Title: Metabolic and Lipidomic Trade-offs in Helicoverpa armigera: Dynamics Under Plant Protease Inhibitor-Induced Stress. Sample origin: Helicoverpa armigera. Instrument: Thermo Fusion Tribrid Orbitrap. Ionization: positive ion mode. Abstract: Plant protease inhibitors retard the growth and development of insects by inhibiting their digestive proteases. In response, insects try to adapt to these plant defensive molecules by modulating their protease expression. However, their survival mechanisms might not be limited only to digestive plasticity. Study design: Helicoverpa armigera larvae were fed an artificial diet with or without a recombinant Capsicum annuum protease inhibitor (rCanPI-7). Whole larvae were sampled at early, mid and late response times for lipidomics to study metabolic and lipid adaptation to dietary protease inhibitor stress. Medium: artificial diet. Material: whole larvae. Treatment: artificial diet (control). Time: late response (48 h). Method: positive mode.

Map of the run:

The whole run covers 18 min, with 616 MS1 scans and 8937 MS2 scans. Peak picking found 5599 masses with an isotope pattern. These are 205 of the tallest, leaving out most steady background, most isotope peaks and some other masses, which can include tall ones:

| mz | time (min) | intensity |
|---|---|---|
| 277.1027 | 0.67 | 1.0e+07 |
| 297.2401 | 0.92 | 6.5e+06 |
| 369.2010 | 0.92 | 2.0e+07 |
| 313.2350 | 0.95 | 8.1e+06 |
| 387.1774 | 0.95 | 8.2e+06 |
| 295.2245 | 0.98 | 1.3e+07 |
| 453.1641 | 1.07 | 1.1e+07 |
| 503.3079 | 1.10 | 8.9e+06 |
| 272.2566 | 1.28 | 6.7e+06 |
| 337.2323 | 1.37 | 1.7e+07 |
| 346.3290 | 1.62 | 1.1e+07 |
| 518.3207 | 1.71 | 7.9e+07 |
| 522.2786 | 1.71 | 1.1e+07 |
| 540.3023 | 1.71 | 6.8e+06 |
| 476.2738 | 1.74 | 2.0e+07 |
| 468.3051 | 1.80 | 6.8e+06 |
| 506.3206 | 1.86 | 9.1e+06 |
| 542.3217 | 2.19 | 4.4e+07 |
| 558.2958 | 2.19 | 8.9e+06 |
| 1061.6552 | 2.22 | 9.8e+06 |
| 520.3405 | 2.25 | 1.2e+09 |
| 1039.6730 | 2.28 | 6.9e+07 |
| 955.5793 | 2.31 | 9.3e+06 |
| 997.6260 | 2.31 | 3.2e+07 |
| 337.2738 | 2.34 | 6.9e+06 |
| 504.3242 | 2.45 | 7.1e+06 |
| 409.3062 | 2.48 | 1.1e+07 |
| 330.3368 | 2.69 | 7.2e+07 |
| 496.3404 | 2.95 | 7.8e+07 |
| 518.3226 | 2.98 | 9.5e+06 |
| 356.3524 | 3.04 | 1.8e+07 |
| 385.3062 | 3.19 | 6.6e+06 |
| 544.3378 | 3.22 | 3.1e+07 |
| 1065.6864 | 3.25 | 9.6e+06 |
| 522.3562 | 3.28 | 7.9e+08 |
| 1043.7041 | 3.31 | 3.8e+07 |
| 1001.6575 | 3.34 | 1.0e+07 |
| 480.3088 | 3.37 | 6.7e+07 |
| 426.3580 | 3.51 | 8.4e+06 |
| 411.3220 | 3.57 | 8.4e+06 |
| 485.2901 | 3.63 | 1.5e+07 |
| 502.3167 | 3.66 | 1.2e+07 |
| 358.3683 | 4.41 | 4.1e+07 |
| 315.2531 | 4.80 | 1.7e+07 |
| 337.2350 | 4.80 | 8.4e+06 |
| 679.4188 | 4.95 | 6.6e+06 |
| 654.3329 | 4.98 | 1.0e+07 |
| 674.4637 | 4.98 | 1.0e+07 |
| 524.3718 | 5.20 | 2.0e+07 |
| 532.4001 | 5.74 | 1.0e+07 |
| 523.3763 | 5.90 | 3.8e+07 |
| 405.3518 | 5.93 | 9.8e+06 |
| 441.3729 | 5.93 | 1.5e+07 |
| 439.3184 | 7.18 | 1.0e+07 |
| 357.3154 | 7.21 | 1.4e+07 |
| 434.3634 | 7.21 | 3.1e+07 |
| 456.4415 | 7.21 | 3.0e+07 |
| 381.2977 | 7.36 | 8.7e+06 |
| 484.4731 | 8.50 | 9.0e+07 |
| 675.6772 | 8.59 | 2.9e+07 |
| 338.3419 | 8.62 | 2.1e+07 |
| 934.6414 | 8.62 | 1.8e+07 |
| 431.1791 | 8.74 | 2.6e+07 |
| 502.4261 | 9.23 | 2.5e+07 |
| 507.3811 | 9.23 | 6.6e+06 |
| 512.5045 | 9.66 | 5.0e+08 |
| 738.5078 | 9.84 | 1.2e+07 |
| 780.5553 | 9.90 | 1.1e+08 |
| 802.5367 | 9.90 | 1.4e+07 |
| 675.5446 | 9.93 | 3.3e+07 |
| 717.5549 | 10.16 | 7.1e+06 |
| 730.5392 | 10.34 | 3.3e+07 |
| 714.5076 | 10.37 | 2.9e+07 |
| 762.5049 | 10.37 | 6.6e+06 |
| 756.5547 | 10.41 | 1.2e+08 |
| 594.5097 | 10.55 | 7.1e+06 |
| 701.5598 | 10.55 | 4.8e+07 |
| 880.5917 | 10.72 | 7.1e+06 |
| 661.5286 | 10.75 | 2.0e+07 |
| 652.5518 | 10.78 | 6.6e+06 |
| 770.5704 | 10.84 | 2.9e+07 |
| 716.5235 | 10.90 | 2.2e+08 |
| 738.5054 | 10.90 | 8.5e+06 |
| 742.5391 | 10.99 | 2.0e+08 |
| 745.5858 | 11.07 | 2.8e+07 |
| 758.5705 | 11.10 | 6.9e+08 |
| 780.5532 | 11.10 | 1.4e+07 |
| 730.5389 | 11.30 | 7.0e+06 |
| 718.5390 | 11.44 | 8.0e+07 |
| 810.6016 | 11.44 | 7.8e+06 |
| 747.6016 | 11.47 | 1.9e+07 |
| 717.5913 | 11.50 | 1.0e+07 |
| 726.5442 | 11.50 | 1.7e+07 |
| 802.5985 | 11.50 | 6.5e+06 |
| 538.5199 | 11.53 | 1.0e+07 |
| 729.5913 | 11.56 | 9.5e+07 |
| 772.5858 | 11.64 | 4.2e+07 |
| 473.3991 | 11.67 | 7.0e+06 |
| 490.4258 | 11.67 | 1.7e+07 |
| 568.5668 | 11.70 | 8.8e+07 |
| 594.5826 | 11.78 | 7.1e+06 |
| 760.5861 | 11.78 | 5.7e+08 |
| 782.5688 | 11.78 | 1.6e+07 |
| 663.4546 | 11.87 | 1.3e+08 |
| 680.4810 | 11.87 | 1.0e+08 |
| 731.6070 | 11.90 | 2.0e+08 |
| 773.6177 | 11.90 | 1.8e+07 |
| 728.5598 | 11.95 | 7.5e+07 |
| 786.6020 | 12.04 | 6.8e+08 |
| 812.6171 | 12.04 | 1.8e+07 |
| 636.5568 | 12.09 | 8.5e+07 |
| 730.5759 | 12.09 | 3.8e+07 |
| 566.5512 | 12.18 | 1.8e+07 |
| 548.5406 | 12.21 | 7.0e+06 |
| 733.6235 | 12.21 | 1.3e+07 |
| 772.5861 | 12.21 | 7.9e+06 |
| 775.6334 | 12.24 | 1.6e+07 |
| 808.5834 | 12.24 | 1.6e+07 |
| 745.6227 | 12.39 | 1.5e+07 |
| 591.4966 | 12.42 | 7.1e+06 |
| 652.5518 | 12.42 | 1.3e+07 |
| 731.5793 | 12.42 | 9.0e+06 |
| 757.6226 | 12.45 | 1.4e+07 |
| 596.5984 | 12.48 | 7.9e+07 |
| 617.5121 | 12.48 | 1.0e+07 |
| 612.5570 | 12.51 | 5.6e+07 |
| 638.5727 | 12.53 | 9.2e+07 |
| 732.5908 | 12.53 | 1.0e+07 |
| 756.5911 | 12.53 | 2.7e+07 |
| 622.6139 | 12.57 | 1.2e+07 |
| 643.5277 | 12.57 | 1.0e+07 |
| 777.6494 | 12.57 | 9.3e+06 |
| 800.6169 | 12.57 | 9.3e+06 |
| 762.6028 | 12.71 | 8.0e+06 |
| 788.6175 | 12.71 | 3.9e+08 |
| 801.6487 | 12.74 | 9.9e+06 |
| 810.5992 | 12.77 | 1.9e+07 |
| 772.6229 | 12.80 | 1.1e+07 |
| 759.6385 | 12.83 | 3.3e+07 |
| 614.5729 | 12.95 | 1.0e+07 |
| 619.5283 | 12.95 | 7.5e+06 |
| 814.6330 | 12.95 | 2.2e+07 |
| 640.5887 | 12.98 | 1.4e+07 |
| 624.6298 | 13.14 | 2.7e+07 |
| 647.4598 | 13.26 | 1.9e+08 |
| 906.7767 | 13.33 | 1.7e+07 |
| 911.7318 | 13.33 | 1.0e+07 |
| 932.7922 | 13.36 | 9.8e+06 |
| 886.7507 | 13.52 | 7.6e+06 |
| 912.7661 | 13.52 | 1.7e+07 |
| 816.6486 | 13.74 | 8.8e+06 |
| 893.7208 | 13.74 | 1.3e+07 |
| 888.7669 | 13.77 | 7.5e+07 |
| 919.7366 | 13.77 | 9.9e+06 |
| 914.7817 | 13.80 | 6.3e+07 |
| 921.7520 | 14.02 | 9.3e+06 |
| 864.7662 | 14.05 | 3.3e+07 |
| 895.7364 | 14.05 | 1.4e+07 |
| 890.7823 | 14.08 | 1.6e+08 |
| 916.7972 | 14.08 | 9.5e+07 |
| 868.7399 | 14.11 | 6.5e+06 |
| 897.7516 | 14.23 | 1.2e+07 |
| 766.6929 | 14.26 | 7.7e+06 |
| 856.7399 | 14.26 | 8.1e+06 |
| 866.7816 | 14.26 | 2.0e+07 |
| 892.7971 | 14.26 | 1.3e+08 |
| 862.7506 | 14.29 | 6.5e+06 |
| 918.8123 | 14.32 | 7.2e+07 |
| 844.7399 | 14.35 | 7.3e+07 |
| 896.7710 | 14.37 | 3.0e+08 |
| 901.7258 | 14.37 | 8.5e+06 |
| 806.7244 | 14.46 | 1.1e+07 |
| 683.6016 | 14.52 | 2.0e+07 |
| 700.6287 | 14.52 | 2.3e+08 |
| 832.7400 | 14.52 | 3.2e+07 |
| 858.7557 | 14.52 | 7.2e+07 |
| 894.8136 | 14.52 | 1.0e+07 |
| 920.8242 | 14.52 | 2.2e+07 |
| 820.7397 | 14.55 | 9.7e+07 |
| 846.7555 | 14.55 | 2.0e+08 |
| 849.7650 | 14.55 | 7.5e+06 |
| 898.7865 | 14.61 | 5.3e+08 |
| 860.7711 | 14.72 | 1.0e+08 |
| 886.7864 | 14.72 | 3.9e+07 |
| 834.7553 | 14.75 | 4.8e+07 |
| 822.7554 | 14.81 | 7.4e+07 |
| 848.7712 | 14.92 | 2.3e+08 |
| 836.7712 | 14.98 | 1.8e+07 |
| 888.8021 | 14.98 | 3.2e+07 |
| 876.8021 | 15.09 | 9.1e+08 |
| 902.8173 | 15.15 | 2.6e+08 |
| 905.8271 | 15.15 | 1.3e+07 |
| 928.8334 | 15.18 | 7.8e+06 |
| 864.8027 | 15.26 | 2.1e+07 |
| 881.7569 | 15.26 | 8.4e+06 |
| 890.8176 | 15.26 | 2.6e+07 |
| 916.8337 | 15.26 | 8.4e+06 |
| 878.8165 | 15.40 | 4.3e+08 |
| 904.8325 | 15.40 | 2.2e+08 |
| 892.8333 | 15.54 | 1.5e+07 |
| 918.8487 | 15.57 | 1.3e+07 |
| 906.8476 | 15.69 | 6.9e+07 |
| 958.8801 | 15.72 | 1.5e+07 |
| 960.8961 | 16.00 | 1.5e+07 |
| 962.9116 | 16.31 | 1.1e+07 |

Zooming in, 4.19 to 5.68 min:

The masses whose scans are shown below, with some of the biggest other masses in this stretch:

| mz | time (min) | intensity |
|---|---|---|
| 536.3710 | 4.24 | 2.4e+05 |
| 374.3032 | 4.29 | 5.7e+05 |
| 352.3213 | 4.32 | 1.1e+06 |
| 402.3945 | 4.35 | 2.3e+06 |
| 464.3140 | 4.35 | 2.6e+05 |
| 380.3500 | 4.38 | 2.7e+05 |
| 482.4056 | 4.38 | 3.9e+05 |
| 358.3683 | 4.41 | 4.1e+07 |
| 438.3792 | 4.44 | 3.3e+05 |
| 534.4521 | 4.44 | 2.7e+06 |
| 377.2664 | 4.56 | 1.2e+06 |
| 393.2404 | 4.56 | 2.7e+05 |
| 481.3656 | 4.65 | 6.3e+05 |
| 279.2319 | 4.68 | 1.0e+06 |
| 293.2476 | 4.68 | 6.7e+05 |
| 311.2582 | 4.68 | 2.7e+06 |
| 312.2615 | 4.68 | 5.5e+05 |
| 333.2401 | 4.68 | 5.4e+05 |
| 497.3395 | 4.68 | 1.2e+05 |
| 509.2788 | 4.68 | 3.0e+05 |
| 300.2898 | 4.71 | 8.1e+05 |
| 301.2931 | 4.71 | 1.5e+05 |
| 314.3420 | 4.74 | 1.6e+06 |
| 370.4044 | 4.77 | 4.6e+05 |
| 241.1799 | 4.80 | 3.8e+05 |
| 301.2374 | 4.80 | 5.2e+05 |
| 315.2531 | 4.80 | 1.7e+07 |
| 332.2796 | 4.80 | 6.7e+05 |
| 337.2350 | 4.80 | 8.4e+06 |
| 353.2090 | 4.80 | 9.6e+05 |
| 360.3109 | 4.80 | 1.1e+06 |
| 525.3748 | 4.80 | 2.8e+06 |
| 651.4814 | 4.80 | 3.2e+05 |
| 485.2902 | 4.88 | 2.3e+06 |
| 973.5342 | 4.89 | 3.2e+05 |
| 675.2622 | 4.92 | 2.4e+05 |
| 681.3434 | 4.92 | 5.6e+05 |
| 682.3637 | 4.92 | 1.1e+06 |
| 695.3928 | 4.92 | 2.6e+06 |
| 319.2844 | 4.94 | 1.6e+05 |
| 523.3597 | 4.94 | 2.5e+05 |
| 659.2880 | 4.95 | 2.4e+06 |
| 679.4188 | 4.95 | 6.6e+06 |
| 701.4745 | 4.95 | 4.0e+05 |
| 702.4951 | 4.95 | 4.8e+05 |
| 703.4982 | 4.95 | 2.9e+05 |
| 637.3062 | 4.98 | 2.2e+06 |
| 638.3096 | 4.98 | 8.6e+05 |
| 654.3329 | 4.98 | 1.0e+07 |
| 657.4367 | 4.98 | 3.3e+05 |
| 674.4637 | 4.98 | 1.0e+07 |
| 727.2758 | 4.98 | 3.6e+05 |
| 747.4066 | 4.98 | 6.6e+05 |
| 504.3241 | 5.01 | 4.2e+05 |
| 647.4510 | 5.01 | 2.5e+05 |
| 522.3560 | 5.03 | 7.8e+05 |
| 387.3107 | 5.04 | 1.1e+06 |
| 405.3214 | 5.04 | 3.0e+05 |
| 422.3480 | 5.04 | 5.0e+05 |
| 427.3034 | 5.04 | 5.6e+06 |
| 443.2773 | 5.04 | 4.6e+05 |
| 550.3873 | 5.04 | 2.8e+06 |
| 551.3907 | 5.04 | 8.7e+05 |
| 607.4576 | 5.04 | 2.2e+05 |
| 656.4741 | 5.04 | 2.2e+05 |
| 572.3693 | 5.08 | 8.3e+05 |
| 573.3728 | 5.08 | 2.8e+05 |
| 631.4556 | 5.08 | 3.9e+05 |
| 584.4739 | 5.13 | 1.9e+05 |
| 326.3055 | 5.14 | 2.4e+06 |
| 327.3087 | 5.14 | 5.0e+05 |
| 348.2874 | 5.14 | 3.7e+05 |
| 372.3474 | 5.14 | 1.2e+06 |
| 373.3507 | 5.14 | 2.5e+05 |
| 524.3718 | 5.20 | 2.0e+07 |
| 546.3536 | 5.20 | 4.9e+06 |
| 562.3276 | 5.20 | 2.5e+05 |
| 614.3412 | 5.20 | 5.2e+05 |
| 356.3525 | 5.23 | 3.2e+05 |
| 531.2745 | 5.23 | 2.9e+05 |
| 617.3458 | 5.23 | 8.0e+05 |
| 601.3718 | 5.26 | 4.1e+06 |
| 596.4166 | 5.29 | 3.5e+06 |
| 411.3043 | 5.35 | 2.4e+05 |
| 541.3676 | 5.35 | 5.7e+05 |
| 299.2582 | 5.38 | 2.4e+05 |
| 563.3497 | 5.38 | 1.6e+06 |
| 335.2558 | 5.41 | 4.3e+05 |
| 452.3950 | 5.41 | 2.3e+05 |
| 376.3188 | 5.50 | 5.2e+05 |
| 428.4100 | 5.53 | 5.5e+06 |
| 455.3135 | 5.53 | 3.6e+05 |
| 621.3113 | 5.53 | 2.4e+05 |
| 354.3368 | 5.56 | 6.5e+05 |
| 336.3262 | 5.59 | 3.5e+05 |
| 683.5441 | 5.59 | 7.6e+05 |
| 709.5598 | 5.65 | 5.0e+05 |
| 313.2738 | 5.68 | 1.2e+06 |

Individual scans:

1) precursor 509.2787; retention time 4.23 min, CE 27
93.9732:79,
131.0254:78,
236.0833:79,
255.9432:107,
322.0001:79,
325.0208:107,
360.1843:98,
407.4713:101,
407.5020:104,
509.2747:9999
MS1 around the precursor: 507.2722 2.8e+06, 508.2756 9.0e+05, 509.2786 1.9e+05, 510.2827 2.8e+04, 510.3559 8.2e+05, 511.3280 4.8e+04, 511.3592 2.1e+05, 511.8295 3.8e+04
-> Ion formula probably C29H43NaO4P+. This ion alone may not settle the call.

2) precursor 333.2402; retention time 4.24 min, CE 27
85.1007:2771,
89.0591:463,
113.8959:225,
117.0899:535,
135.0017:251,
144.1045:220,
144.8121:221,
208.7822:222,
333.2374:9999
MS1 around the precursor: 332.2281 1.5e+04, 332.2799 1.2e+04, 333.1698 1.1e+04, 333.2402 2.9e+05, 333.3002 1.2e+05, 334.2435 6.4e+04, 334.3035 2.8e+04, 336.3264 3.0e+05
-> Likely formula C19H34O3 ([M+Na]+, ion C19H34NaO3+). (p = 0.73). Likely class: Fatty Acyls. This ion alone may not settle the call.
Peak assignments: 85.1007 C6H13+; 117.0899 C6H13O2+; 333.2374 C19H34NaO3+ precursor

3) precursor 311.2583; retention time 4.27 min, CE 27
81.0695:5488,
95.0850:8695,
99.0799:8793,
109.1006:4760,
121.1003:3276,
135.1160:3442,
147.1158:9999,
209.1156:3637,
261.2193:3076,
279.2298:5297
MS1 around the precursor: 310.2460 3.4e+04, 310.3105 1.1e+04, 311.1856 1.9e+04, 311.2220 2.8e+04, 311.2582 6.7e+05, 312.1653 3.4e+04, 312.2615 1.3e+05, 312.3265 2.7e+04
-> Elutes with scan 2, and together they fit one molecule, C19H34O3, as [M+Na]+ there and [M+H]+ here. A weak lead: FA 18:2;O methyl ester, C19H34O3, [M+H]+. (p = 0.52).
Peak assignments: 81.0695 C6H9+; 95.0850 C7H11+; 99.0799 C6H11O+; 109.1006 C8H13+; 121.1003 C9H13+; 135.1160 C10H15+; 147.1158 C11H15+; 261.2193 C18H29O+; 279.2298 C18H31O2+ (CH4O lost)

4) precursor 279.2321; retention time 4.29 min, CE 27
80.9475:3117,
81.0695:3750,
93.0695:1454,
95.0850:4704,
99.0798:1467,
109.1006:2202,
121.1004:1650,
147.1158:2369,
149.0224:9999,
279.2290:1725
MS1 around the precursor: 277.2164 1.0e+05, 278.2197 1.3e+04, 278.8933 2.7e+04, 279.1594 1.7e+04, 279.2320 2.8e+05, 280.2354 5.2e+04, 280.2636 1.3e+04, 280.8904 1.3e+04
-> The ion is C18H31O2+. (p = 1.00). Likely class: Fatty Acyls.
Peak assignments: 81.0695 C6H9+; 93.0695 C7H9+; 95.0850 C7H11+; 99.0798 C6H11O+; 109.1006 C8H13+; 121.1004 C9H13+; 147.1158 C11H15+; 279.2290 C18H31O2+ precursor

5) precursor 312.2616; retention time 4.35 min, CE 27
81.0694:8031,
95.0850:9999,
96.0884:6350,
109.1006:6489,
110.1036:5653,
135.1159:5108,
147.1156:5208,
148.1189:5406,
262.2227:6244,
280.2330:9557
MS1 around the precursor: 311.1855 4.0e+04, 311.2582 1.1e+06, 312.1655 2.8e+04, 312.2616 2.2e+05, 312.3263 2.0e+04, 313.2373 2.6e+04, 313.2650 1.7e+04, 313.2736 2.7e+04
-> The ion is C19H35O3+. What was isolated is the M+1 isotope of that ion.

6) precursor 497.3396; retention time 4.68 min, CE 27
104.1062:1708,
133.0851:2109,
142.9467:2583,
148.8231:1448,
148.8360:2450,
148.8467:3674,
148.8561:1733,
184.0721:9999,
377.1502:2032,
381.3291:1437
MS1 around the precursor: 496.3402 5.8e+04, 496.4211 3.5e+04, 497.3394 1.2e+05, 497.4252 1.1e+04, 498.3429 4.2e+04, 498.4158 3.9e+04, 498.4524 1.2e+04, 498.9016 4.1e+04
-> Low-mass fragments fit 133.0851 C6H13O3+, 104.1062 C5H14NO+. Often a marker: 133.0851 (polyethylene glycol unit), 104.1062 (choline); isomers are possible. Formula: undetermined. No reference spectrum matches.

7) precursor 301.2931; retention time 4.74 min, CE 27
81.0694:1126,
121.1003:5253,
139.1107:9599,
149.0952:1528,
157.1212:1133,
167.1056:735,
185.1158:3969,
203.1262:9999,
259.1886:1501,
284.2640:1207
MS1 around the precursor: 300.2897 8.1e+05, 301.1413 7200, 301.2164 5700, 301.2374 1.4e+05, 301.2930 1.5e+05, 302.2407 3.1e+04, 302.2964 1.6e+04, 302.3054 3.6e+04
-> The ion is C18H38NO2+. What was isolated is the M+1 isotope of that ion. The spectrum may be mixed.

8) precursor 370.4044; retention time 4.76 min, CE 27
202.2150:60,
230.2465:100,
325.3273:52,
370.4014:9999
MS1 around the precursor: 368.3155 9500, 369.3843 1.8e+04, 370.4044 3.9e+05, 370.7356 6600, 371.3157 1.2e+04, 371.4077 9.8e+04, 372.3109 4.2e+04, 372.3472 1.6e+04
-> Ion formula probably C24H52NO+. (p = 0.79).
Peak assignments: 202.2150 C12H28NO+; 230.2465 C14H32NO+; 370.4014 C24H52NO+ precursor

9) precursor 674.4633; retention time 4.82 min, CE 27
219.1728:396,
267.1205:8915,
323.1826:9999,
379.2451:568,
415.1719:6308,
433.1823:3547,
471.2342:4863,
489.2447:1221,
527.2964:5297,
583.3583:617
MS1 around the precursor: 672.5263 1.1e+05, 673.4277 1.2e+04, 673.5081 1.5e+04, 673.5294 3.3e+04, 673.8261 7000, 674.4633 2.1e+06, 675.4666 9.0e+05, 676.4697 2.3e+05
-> [M+NH4]+ of C39H60O8, probably CC(C)(C)c1cc(CCC(=O)OCC(CO)(CO)COC(=O)CCc2cc(C(C)(C)C)c(O)c(C(C)(C)C)c2)cc(C(C)(C)C)c1O. (p = 0.76). Likely class: Benzene and substituted derivatives.
Peak assignments: 267.1205 C14H19O5+; 323.1826 C18H27O5+; 379.2451 C22H35O5+; 433.1823 C23H29O8+; 489.2447 C27H37O8+
Possible structures for C39H60O8 [M+NH4]+ (probability): CC(C)(C)c1cc(CCC(=O)OCC(CO)(CO)COC(=O)CCc2cc(C(C)(C)C)c(O)c(C(C)(C)C)c2)cc(C(C)(C)C)c1O: 0.76; other: 0.24

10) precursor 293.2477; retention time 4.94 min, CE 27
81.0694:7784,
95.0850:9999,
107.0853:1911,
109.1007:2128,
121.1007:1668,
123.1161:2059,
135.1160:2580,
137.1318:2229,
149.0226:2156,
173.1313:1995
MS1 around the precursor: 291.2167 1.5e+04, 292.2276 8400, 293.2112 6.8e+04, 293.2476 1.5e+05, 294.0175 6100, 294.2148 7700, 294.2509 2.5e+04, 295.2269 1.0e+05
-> This mass peaks at the same time as that of scan 3, and together they fit one molecule, C19H34O3, as [M+H]+ there and [M+H-H2O]+ here. So this ion is probably C19H33O2+.
Peak assignments: 81.0694 C6H9+; 95.0850 C7H11+; 107.0853 C8H11+; 109.1007 C8H13+; 121.1007 C9H13+; 123.1161 C9H15+; 135.1160 C10H15+; 137.1318 C10H17+

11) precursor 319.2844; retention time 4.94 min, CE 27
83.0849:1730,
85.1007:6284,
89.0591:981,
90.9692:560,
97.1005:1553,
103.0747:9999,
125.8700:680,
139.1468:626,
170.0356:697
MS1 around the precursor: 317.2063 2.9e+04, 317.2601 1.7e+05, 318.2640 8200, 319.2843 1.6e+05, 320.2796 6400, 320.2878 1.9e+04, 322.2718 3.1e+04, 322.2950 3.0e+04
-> Likely formula C18H38O4 ([M+H]+, ion C18H39O4+). (p = 0.95). Likely class: Organooxygen compounds.
Peak assignments: 83.0849 C6H11+; 85.1007 C6H13+; 97.1005 C7H13+; 103.0747 C5H11O2+; 139.1468 C10H19+
Possible structures for C18H38O4 [M+H]+ (probability): 1-[2-[2-(2-methoxyethoxy)ethoxy]ethoxy]undecane, CCCCCCCCCCCOCCOCCOCCOC: 0.11; other: 0.89

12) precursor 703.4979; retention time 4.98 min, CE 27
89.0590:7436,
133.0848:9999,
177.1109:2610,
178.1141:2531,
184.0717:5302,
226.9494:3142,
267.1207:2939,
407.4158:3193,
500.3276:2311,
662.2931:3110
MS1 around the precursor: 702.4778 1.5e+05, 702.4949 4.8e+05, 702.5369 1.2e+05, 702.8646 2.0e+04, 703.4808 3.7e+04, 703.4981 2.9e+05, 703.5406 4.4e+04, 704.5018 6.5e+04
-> Low-mass fragments fit 133.0848 C6H13O3+, 89.0590 C4H9O2+. Often a marker: 133.0848 (polyethylene glycol unit), 89.0590 (polyethylene glycol unit); isomers are possible. Formula: undetermined. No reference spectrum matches.

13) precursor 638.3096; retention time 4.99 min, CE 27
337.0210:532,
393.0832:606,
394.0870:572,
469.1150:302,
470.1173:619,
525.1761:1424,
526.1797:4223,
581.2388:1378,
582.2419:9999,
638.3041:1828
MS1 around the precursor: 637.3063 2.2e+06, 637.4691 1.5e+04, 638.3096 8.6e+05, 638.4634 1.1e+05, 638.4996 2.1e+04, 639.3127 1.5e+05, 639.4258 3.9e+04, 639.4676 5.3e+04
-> Neutral losses: C4H8 to 582.2419. Formula candidates: C32H49NO10P+ 0.52. The first would be C32H48NO10P as [M+H]+. If C32H49NO10P+: peaks explained: 582.2419 C28H41NO10P+, 526.1797 C24H33NO10P+, 470.1173 C20H25NO10P+, 394.0870 C14H21NO10P+. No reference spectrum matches.

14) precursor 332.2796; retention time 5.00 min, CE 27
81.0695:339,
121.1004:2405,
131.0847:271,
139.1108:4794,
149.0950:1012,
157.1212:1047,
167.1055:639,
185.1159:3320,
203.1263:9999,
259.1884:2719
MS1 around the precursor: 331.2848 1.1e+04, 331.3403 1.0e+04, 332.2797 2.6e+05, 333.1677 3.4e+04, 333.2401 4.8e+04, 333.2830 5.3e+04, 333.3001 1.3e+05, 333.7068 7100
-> The ion is C18H38NO4+. (p = 1.00). Likely class: Fatty Acyls.
Peak assignments: 121.1004 C9H13+; 139.1108 C9H15O+; 149.0950 C10H13O+; 157.1212 C9H17O2+; 167.1055 C10H15O2+; 203.1263 C10H19O4+; 259.1884 C14H27O4+ (C4H11N lost)

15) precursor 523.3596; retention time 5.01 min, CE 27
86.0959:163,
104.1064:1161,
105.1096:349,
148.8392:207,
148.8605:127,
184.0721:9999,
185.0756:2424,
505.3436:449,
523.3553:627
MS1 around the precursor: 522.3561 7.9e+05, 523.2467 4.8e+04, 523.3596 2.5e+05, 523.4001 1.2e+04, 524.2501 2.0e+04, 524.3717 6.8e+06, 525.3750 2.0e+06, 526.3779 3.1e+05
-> The ion is C26H53NO7P+. (p = 0.98) Likely class: Glycerophospholipids. What was isolated is the M+1 isotope of that ion.

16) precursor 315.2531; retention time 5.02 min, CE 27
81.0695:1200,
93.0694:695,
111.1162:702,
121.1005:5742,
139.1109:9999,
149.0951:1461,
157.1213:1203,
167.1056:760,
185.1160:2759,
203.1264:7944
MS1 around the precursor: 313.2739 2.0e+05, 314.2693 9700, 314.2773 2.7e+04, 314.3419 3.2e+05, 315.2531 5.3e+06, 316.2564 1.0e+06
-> Comes out with scan 14, and together they fit one molecule, C18H34O4, as [M+NH4]+ there and [M+H]+ here. [M+H]+ of Dibutyl sebacate (C18H34O4); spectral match. CCCCOC(=O)CCCCCCCCC(=O)OCCCC. Compound class: Fatty Acyls.
Peak assignments: 81.0695 C6H9+; 93.0694 C7H9+; 111.1162 C8H15+; 121.1005 C9H13+; 139.1109 C9H15O+; 149.0951 C10H13O+; 157.1213 C9H17O2+ (piece *CCCCC(=O)OCCCC); 167.1056 C10H15O2+; 185.1160 C10H17O3+; 203.1264 C10H19O4+

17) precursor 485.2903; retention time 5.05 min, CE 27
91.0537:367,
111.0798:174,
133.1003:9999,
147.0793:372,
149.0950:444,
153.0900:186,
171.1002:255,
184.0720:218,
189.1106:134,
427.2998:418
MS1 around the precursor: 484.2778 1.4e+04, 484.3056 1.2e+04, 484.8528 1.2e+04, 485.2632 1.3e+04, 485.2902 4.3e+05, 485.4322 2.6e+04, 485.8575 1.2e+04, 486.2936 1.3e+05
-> C29H40O6, [M+H]+: CCCc1ccc(C2OC(C(O)CO)C3OC(c4ccc(CCC)cc4)OC(CCC)C3O2)cc1 or an isomer (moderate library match). Compound class: Benzenoids > Benzene and substituted derivatives.
Peak assignments: 91.0537 C7H7+; 111.0798 C7H11O+; 133.1003 C10H13+; 147.0793 C10H11O+; 149.0950 C10H13O+; 153.0900 C9H13O2+

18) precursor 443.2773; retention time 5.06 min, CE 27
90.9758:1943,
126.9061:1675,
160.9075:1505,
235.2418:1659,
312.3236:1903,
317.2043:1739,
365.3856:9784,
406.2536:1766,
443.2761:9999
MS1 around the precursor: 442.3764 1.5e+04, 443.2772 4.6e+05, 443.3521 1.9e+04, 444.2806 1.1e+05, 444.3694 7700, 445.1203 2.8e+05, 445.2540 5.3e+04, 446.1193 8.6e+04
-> The ion is C22H44KO6+. This ion alone may not settle the call.

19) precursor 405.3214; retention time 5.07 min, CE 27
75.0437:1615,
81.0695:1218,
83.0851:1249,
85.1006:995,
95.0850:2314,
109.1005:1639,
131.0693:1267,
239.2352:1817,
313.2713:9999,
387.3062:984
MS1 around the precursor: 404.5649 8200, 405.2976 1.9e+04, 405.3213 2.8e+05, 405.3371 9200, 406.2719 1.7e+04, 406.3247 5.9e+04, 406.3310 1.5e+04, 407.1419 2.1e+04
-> Appears at about the same time as scan 18, and together they fit one molecule, C22H44O6, as [M+K]+ there and [M+H]+ here. [M+H]+ of C22H44O6; a weak lead is [3-(2,3-dihydroxypropoxy)-2-hydroxypropyl] hexadecanoate, CCCCCCCCCCCCCCCC(=O)OCC(O)COCC(O)CO or something close to it. (p = 0.51). Likely class: Glycerolipids.
Peak assignments: 75.0437 C3H7O2+; 81.0695 C6H9+; 83.0851 C6H11+; 85.1006 C6H13+; 95.0850 C7H11+; 109.1005 C8H13+; 131.0693 C6H11O3+; 239.2352 C16H31O+; 313.2713 C19H37O3+ (C3H8O3 lost)
Possible structures for C22H44O6 [M+H]+ (probability): [3-(2,3-dihydroxypropoxy)-2-hydroxypropyl] hexadecanoate, CCCCCCCCCCCCCCCC(=O)OCC(O)COCC(O)CO: 0.29; CCCCCCCCCCCCCCCC(=O)OC(CO)COCC(O)CO (in silico): 0.03; other: 0.68

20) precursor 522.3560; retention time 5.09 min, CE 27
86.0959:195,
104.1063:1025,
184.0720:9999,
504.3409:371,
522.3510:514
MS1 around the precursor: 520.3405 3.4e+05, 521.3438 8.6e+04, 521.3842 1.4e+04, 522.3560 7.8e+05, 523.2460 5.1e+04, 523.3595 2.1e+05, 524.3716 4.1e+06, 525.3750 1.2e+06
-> The ion is C26H53NO7P+. (p = 1.00). Likely class: Glycerophospholipids.
Peak assignments: 104.1063 C5H14NO+; 184.0720 C5H15NO4P+; 522.3510 C26H53NO7P+ precursor

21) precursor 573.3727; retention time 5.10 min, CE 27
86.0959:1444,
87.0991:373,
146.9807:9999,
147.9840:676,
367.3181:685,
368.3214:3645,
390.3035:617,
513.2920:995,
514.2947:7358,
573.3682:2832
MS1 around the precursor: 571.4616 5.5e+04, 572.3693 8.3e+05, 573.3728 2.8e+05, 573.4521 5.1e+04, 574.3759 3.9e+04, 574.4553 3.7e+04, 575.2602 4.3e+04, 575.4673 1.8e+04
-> Probably LPC 20:1, C28H56NO7P, as [M+Na]+. What was isolated is the M+1 isotope of that ion. (p = 0.83)

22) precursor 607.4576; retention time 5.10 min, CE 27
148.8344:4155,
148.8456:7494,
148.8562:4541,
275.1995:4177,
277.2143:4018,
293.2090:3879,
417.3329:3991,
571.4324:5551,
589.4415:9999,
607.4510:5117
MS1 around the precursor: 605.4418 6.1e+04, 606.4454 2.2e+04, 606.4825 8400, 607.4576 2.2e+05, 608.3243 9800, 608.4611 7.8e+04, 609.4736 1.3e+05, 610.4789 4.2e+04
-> Ion formula probably C36H63O7+. (p = 0.81).
Peak assignments: 275.1995 C18H27O2+; 277.2143 C18H29O2+; 293.2090 C18H29O3+; 417.3329 C27H45O3+; 571.4324 C36H59O5+ (2 H2O lost); 589.4415 C36H61O6+ (H2O lost); 607.4510 C36H63O7+ precursor

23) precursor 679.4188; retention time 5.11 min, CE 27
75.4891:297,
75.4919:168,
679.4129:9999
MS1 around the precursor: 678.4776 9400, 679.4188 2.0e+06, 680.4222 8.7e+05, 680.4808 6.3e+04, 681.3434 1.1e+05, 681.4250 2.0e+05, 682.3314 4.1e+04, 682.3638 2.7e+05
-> This mass peaks at the same time as that of scan 9, and together they fit one molecule, C39H60O8, as [M+NH4]+ there and [M+Na]+ here. That would make the ion C39H60NaO8+.

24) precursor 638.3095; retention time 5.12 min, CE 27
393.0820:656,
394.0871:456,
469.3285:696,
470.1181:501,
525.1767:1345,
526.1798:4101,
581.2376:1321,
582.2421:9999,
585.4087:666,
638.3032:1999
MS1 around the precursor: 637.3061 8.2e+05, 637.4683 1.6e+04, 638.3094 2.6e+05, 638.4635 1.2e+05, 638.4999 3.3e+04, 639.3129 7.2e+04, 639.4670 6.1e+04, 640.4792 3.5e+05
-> Formula only (level 4): ion C32H41FN7O6+; adduct uncertain.
Peak assignments: 393.0820 C19H13N4O6+; 469.3285 C31H41N4+; 470.1181 C20H17FN7O6+; 526.1798 C24H25FN7O6+; 581.2376 C28H32FN7O6+•; 582.2421 C28H33FN7O6+ (C4H8 lost); 638.3032 C32H41FN7O6+ precursor

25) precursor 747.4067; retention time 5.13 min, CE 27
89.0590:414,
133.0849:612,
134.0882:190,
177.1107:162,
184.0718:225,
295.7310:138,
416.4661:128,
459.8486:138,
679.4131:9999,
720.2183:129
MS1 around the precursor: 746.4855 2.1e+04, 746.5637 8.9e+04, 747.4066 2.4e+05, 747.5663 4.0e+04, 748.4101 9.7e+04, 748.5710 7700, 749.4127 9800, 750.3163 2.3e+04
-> Low-mass fragments fit 133.0849 C6H13O3+. Formula candidates: C39H59N2O12+ 0.15. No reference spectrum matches.

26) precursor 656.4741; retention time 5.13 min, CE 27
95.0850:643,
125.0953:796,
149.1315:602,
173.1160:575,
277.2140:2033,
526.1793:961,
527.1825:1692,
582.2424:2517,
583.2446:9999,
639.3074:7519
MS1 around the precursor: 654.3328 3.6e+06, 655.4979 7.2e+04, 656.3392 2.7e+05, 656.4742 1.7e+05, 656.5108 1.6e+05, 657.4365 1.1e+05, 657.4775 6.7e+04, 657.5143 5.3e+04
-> Low-mass fragments fit 173.1160 C9H17O3+, 149.1315 C11H17+, 125.0953 C8H13O+, 95.0850 C7H11+. Formula: undetermined. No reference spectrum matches. The spectrum may be mixed.

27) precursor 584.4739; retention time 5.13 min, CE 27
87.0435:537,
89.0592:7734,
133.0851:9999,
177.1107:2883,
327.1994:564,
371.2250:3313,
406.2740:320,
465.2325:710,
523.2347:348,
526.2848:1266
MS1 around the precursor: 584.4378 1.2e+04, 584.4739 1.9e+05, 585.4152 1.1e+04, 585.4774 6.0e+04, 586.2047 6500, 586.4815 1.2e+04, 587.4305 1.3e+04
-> [M+NH4]+ of C30H62O9; a weak lead is CCCCCCCCCCCCCCOCCOCCOCCOCCOCCOCCOCCOCCO or something close to it. (p = 0.59). Likely class: Organooxygen compounds.
Peak assignments: 87.0435 C4H7O2+; 89.0592 C4H9O2+; 133.0851 C6H13O3+; 177.1107 C8H17O4+; 327.1994 C14H31O8+; 371.2250 C16H35O9+

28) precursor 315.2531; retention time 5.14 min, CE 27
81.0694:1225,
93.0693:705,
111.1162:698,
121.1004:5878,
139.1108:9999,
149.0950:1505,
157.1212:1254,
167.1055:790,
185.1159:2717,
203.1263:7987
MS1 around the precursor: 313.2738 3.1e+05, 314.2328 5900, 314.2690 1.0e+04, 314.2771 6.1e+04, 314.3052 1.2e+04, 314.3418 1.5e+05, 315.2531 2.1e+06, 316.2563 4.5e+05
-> Appears at about the same time as scan 14, and the two masses fit one molecule, C18H34O4, as [M+NH4]+ there and [M+H]+ here. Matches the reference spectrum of Dibutyl sebacate. Formula C18H34O4, ion [M+H]+, structure CCCCOC(=O)CCCCCCCCC(=O)OCCCC. Belongs to Fatty Acyls.
Peak assignments: 81.0694 C6H9+; 93.0693 C7H9+; 111.1162 C8H15+; 121.1004 C9H13+; 139.1108 C9H15O+; 149.0950 C10H13O+; 157.1212 C9H17O2+ (piece *CCCCC(=O)OCCCC); 167.1055 C10H15O2+; 185.1159 C10H17O3+; 203.1263 C10H19O4+

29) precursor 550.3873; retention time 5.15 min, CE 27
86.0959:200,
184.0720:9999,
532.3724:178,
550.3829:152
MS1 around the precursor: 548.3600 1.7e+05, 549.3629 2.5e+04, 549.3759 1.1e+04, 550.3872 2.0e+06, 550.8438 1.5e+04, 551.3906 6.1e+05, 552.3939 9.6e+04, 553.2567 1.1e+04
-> The ion is C28H57NO7P+. (p = 1.00). Likely class: Glycerophospholipids.
Peak assignments: 184.0720 C5H15NO4P+; 550.3829 C28H57NO7P+ precursor

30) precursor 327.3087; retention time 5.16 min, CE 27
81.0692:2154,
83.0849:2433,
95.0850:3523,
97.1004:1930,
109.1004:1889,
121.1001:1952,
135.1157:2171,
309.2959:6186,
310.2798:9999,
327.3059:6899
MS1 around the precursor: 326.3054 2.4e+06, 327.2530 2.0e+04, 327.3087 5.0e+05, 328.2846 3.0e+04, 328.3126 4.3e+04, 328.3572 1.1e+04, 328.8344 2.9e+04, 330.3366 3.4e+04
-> The ion is C20H40NO2+. What was isolated is the M+1 isotope of that ion.

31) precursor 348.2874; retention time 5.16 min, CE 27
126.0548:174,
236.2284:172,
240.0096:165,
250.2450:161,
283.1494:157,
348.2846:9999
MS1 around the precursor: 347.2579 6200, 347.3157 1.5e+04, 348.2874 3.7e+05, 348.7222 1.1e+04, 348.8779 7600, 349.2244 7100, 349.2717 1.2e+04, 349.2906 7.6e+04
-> The ion is C20H39NNaO2+. This ion alone may not settle the call.

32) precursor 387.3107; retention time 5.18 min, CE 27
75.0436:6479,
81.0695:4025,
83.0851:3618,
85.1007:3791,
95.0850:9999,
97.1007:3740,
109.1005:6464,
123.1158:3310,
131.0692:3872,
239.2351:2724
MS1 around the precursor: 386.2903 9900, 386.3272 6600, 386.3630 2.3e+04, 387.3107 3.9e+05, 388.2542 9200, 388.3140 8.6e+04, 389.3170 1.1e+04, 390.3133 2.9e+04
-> Elutes with scan 19, and the two masses fit one molecule, C22H44O6, as [M+H]+ there and [M+H-H2O]+ here. So this ion is probably C22H43O5+.
Peak assignments: 75.0436 C3H7O2+; 81.0695 C6H9+; 83.0851 C6H11+; 85.1007 C6H13+; 95.0850 C7H11+; 97.1007 C7H13+; 109.1005 C8H13+; 123.1158 C9H15+; 131.0692 C6H11O3+; 239.2351 C16H31O+

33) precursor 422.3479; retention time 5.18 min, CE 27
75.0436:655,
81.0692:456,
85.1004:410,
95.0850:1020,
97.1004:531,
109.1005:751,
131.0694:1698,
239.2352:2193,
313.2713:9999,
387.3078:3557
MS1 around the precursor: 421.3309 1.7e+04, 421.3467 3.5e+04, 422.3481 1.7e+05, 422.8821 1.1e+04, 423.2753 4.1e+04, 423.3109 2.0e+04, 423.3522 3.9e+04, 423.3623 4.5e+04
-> Elutes with scan 19, and the two masses fit one molecule, C22H44O6, as [M+H]+ there and [M+NH4]+ here. The ion is then C22H48NO6+.
Peak assignments: 75.0436 C3H7O2+; 81.0692 C6H9+; 85.1004 C6H13+; 95.0850 C7H11+; 97.1004 C7H13+; 109.1005 C8H13+; 131.0694 C6H11O3+; 313.2713 C19H37O3+; 387.3078 C22H43O5+ (H2O + NH3 lost)
Possible structures for C22H44O6 [M+NH4]+ (probability): [3-(2,3-dihydroxypropoxy)-2-hydroxypropyl] hexadecanoate, CCCCCCCCCCCCCCCC(=O)OCC(O)COCC(O)CO: 0.44; CC(C)CCCCCCCCCCCCC(=O)OCC(O)COCC(O)CO: 0.05; [2-(2,3-dihydroxypropoxy)-3-hydroxypropyl] hexadecanoate, CCCCCCCCCCCCCCCC(=O)OCC(CO)OCC(O)CO: 0.04; CCCCCCCCCCCCCCCC(=O)OC(CO)COCC(O)CO (in silico): 0.03; other: 0.44

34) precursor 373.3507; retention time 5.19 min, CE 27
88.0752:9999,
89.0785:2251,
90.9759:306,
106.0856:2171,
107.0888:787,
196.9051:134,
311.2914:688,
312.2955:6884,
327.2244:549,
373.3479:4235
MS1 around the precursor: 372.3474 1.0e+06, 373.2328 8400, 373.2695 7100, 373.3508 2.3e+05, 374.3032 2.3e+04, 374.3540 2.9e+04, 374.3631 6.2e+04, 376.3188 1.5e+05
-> Likely formula C22H45NO3 ([M+H]+, ion C22H46NO3+). (p = 0.93) Likely class: Fatty Acyls. What was isolated is the M+1 isotope of that ion.

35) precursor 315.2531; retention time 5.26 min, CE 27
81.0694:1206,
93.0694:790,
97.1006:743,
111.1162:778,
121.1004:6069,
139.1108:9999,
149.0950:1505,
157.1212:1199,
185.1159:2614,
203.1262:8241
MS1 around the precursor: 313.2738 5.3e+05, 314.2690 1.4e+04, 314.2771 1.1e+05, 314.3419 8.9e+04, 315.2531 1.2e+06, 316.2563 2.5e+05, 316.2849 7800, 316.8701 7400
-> This mass peaks at the same time as that of scan 14, and together they fit one molecule, C18H34O4, as [M+NH4]+ there and [M+H]+ here. [M+H]+ of Dibutyl sebacate (C18H34O4); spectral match. CCCCOC(=O)CCCCCCCCC(=O)OCCCC. Compound class: Fatty Acyls.
Peak assignments: 81.0694 C6H9+; 93.0694 C7H9+; 97.1006 C7H13+; 111.1162 C8H15+; 121.1004 C9H13+; 139.1108 C9H15O+; 149.0950 C10H13O+; 157.1212 C9H17O2+ (piece *CCCCC(=O)OCCCC); 185.1159 C10H17O3+; 203.1262 C10H19O4+

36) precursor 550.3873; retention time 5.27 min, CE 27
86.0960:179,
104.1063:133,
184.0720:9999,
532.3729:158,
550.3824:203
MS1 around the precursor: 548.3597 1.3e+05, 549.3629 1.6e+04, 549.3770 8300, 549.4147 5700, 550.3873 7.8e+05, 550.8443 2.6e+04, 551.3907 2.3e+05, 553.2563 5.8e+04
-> Lipid LPC 20:1 (C28H56NO7P, [M+H]+); chains and positions are not fixed. (p = 0.98).
Peak assignments: 184.0720 C5H15NO4P+; 550.3824 C28H57NO7P+ precursor

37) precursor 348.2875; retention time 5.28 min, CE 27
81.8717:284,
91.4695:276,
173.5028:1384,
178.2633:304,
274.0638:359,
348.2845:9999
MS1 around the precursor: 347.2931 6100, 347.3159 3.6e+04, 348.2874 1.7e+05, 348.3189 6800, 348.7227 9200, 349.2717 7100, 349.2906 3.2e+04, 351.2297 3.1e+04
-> The ion is C20H39NNaO2+. This ion alone may not settle the call.

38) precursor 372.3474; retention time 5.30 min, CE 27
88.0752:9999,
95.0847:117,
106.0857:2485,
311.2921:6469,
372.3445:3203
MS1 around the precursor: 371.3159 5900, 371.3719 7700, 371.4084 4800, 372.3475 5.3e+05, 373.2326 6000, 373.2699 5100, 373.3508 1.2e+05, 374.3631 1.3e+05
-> Likely formula C22H45NO3 ([M+H]+, ion C22H46NO3+). (p = 0.99). Likely class: Fatty Acyls.
Peak assignments: 88.0752 C4H10NO+; 106.0857 C4H12NO2+; 311.2921 C20H39O2+ (C2H7NO lost); 372.3445 C22H46NO3+ precursor
Possible structures for C22H45NO3 [M+H]+ (probability): N,N-bis(2-hydroxyethyl)octadecanamide, CCCCCCCCCCCCCCCCCC(=O)N(CCO)CCO: 0.28; 2-(2-hydroxyethylamino)ethyl octadecanoate, CCCCCCCCCCCCCCCCCC(=O)OCCNCCO: 0.24; other: 0.48

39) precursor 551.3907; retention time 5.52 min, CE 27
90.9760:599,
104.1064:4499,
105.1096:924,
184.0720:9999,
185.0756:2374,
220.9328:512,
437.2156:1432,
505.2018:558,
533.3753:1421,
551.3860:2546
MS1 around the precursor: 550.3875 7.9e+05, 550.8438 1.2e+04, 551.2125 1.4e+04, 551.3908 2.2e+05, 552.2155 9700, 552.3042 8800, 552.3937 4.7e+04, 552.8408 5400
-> Lipid LPC 20:1 (C28H56NO7P, [M+H]+); chains and positions are not fixed. What was isolated is the M+1 isotope of that ion. (p = 0.93)

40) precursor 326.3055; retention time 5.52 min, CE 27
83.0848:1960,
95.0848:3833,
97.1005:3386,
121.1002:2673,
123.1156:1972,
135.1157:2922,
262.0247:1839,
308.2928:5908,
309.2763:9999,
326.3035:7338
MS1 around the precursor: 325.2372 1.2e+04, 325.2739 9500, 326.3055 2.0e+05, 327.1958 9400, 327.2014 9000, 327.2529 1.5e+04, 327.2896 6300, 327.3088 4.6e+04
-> Lipid NAE 18:1 (C20H39NO2, [M+H]+); chains and positions are not fixed. (p = 0.93).
Peak assignments: 83.0848 C6H11+; 95.0848 C7H11+; 97.1005 C7H13+; 121.1002 C9H13+; 123.1156 C9H15+; 135.1157 C10H15+; 308.2928 C20H38NO+ (H2O lost); 309.2763 C20H37O2+ (NH3 lost); 326.3035 C20H40NO2+ precursor

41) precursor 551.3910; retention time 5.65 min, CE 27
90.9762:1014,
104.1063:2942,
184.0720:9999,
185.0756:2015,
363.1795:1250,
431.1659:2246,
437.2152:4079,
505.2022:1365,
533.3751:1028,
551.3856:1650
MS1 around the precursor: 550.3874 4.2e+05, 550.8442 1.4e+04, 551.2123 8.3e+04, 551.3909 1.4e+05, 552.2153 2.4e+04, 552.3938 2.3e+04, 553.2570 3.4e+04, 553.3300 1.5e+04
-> Lipid LPC 20:1 (C28H56NO7P, [M+H]+); chains and positions are not fixed. What was isolated is the M+1 isotope of that ion. (p = 0.93)

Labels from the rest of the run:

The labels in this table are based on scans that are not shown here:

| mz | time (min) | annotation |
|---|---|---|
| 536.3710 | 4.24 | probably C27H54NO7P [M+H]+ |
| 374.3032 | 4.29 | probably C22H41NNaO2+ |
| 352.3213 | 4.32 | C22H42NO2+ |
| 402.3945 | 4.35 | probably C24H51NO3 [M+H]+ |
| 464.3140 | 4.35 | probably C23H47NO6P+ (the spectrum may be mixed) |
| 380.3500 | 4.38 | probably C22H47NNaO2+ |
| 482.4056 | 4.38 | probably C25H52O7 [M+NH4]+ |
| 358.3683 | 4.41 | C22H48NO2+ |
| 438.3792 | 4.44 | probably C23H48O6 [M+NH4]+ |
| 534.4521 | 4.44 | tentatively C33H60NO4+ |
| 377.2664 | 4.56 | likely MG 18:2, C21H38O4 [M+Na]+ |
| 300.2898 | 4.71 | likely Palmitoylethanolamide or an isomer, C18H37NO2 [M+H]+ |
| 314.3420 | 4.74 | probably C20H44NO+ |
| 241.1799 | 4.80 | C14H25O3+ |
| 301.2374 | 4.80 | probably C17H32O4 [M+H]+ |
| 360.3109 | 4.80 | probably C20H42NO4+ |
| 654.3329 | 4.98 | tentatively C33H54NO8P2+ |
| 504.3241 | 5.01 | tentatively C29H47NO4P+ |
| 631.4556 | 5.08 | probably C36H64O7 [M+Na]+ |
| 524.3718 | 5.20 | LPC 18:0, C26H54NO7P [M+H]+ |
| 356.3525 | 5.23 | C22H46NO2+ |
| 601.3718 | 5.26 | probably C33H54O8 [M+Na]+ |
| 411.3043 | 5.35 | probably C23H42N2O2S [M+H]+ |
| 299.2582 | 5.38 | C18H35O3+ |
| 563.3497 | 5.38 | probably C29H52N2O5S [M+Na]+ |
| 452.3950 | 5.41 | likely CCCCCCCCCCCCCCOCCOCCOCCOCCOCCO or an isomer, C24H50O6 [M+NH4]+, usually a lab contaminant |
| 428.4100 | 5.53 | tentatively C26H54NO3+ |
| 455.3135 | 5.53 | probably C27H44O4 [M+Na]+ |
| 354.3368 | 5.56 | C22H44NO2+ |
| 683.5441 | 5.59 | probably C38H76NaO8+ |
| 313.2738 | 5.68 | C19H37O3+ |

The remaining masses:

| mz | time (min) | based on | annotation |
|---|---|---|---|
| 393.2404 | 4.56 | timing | probably [M+K]+ of the molecule that gives 377.2664 (likely MG 18:2) |
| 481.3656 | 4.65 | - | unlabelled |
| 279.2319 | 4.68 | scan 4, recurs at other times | C18H31O2+ (perhaps background, or a peak's tail) |
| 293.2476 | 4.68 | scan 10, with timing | probably [M+H-H2O]+ of the molecule that gives 311.2582 (tentatively FA 18:2;O methyl ester) |
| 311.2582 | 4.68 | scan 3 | tentatively FA 18:2;O methyl ester, C19H34O3 [M+H]+ |
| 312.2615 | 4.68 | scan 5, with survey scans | probably an isotope peak of 311.2582 |
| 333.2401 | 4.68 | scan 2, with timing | probably [M+Na]+ of the molecule that gives 311.2582 (tentatively FA 18:2;O methyl ester) |
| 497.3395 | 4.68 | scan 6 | unlabelled |
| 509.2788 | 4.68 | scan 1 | tentatively C29H43NaO4P+ |
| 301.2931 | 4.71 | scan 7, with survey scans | probably an isotope peak of 300.2898 |
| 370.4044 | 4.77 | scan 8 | tentatively C24H52NO+ |
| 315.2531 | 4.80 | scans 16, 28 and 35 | putatively Dibutyl sebacate, C18H34O4 [M+H]+, usually a lab contaminant |
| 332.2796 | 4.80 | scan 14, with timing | probably [M+NH4]+ of the molecule that gives 315.2531 (putatively Dibutyl sebacate), usually a lab contaminant |
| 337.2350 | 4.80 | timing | probably [M+Na]+ of the molecule that gives 315.2531 (putatively Dibutyl sebacate), usually a lab contaminant |
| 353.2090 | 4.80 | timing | probably [M+K]+ of the molecule that gives 315.2531 (putatively Dibutyl sebacate), usually a lab contaminant |
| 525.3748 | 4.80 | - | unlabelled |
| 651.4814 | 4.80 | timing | probably [2M+Na]+ of the molecule that gives 315.2531 (putatively Dibutyl sebacate), usually a lab contaminant |
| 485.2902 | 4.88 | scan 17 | tentatively CCCc1ccc(C2OC(C(O)CO)C3OC(c4ccc(CCC)cc4)OC(CCC)C3O2)cc1 or an isomer, C29H40O6 [M+H]+ |
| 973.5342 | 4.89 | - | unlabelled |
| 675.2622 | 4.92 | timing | probably [M+K]+ of the molecule that gives 654.3329 (tentatively C33H50O8P2) |
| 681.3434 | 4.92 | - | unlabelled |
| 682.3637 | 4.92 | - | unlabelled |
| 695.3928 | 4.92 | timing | probably [M+K]+ of the molecule that gives 674.4637 (C39H60O8), usually a lab contaminant |
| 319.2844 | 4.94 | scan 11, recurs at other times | probably C18H38O4 [M+H]+ (perhaps background, or a peak's tail) |
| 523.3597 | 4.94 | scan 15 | perhaps an isotope peak of C26H53NO7P+ |
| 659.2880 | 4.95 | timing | probably [M+Na]+ of the molecule that gives 654.3329 (tentatively C33H50O8P2) |
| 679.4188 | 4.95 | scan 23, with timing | probably [M+Na]+ of the molecule that gives 674.4637 (C39H60O8), usually a lab contaminant |
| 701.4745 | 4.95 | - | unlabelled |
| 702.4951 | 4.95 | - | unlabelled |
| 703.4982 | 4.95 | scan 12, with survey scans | probably an isotope peak of 702.4951 |
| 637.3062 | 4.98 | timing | probably [M+H]+ of the molecule that gives 654.3329 (tentatively C33H50O8P2) |
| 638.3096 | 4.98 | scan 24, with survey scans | probably an isotope peak of 637.3062, and not the ion that its scan alone suggests |
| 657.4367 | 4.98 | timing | probably [M+H]+ of the molecule that gives 674.4637 (C39H60O8), usually a lab contaminant |
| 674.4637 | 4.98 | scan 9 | likely CC(C)(C)c1cc(CCC(=O)OCC(CO)(CO)COC(=O)CCc2cc(C(C)(C)C)c(O)c(C(C)(C)C)c2)cc(C(C)(C)C)c1O, C39H60O8 [M+NH4]+, usually a lab contaminant |
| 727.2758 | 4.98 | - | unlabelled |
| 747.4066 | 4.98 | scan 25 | unlabelled |
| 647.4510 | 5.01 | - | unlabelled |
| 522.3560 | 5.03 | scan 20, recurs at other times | C26H53NO7P+ (perhaps background, or a peak's tail) |
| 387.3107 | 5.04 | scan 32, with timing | probably [M+H-H2O]+ of the molecule that gives 405.3214 (C22H44O6), usually a lab contaminant |
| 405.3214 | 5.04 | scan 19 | tentatively [3-(2,3-dihydroxypropoxy)-2-hydroxypropyl] hexadecanoate or an isomer, C22H44O6 [M+H]+, usually a lab contaminant |
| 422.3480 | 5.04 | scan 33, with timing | probably [M+NH4]+ of the molecule that gives 405.3214 (C22H44O6), usually a lab contaminant |
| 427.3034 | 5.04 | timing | probably [M+Na]+ of the molecule that gives 405.3214 (C22H44O6), usually a lab contaminant |
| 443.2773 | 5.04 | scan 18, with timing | probably [M+K]+ of the molecule that gives 405.3214 (C22H44O6), usually a lab contaminant |
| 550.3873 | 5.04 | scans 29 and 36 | LPC 20:1, C28H56NO7P [M+H]+ |
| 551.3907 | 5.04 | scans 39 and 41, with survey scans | probably an isotope peak of 550.3873 |
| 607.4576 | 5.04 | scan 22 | tentatively C36H63O7+ |
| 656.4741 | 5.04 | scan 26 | unlabelled |
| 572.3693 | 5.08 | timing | probably [M+Na]+ of the molecule that gives 550.3873 (LPC 20:1) |
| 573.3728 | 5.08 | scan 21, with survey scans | probably an isotope peak of 572.3693 |
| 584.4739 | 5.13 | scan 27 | tentatively CCCCCCCCCCCCCCOCCOCCOCCOCCOCCOCCOCCOCCO or an isomer, C30H62O9 [M+NH4]+, usually a lab contaminant |
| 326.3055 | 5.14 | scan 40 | NAE 18:1, C20H39NO2 [M+H]+ |
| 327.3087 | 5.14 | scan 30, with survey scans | probably an isotope peak of 326.3055 |
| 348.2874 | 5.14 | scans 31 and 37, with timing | probably [M+Na]+ of the molecule that gives 326.3055 (NAE 18:1) |
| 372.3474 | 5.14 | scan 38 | probably C22H45NO3 [M+H]+ |
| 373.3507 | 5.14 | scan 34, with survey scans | probably an isotope peak of 372.3474 |
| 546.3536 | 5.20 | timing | probably [M+Na]+ of the molecule that gives 524.3718 (LPC 18:0) |
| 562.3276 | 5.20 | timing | probably [M+K]+ of the molecule that gives 524.3718 (LPC 18:0) |
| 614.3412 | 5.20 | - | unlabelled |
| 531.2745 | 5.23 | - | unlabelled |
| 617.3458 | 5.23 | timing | probably [M+K]+ of the molecule that gives 601.3718 (C33H54O8) |
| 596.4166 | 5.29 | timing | probably [M+NH4]+ of the molecule that gives 601.3718 (C33H54O8) |
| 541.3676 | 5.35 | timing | probably [M+H]+ of the molecule that gives 563.3497 (C29H52N2O5S) |
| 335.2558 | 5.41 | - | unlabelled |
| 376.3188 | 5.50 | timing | probably [M+Na]+ of the molecule that gives 354.3368 (C22H43NO2) |
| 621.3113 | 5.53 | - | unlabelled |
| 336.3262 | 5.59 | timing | probably [M+H-H2O]+ of the molecule that gives 354.3368 (C22H43NO2) |
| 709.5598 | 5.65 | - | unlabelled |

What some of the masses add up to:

- At 4.56 min, 2 masses probably come from one molecule, likely MG 18:2 (C21H38O4): 377.2664 [M+Na]+ and 393.2404 [M+K]+.
- At 4.68 min, 3 masses probably come from one molecule, tentatively FA 18:2;O methyl ester (C19H34O3): 311.2582 [M+H]+, 333.2401 [M+Na]+ and 293.2476 [M+H-H2O]+.
- At 4.80 min, 5 masses probably come from one molecule, putatively Dibutyl sebacate (C18H34O4), usually a lab contaminant: 315.2531 [M+H]+, 337.2350 [M+Na]+, 332.2796 [M+NH4]+, 353.2090 [M+K]+ and 651.4814 [2M+Na]+.
- At 4.98 min, 4 masses probably come from one molecule, likely CC(C)(C)c1cc(CCC(=O)OCC(CO)(CO)COC(=O)CCc2cc(C(C)(C)C)c(O)c(C(C)(C)C)c2)cc(C(C)(C)C)c1O (C39H60O8), usually a lab contaminant: 674.4637 [M+NH4]+, 657.4367 [M+H]+, 679.4188 [M+Na]+ and 695.3928 [M+K]+.
- At 4.98 min, 4 masses probably come from one molecule, C33H50O8P2: 654.3329 [M+NH4]+, 637.3062 [M+H]+, 659.2880 [M+Na]+ and 675.2622 [M+K]+.
- At 5.04 min, 2 masses probably come from one molecule, LPC 20:1 (C28H56NO7P): 550.3873 [M+H]+ and 572.3693 [M+Na]+.
- At 5.04 min, 5 masses probably come from one molecule, tentatively [3-(2,3-dihydroxypropoxy)-2-hydroxypropyl] hexadecanoate or an isomer (C22H44O6), usually a lab contaminant: 405.3214 [M+H]+, 427.3034 [M+Na]+, 422.3480 [M+NH4]+, 443.2773 [M+K]+ and 387.3107 [M+H-H2O]+.
- At 5.14 min, 2 masses probably come from one molecule, NAE 18:1 (C20H39NO2): 326.3055 [M+H]+ and 348.2874 [M+Na]+.
- At 5.20 min, 3 masses probably come from one molecule, LPC 18:0 (C26H54NO7P): 524.3718 [M+H]+, 546.3536 [M+Na]+ and 562.3276 [M+K]+.
- At 5.26 min, 3 masses probably come from one molecule, C33H54O8: 601.3718 [M+Na]+, 596.4166 [M+NH4]+ and 617.3458 [M+K]+.
- At 5.38 min, 2 masses probably come from one molecule, C29H52N2O5S: 563.3497 [M+Na]+ and 541.3676 [M+H]+.
- At 5.56 min, 3 masses probably come from one molecule, C22H43NO2: 354.3368 [M+H]+, 376.3188 [M+Na]+ and 336.3262 [M+H-H2O]+.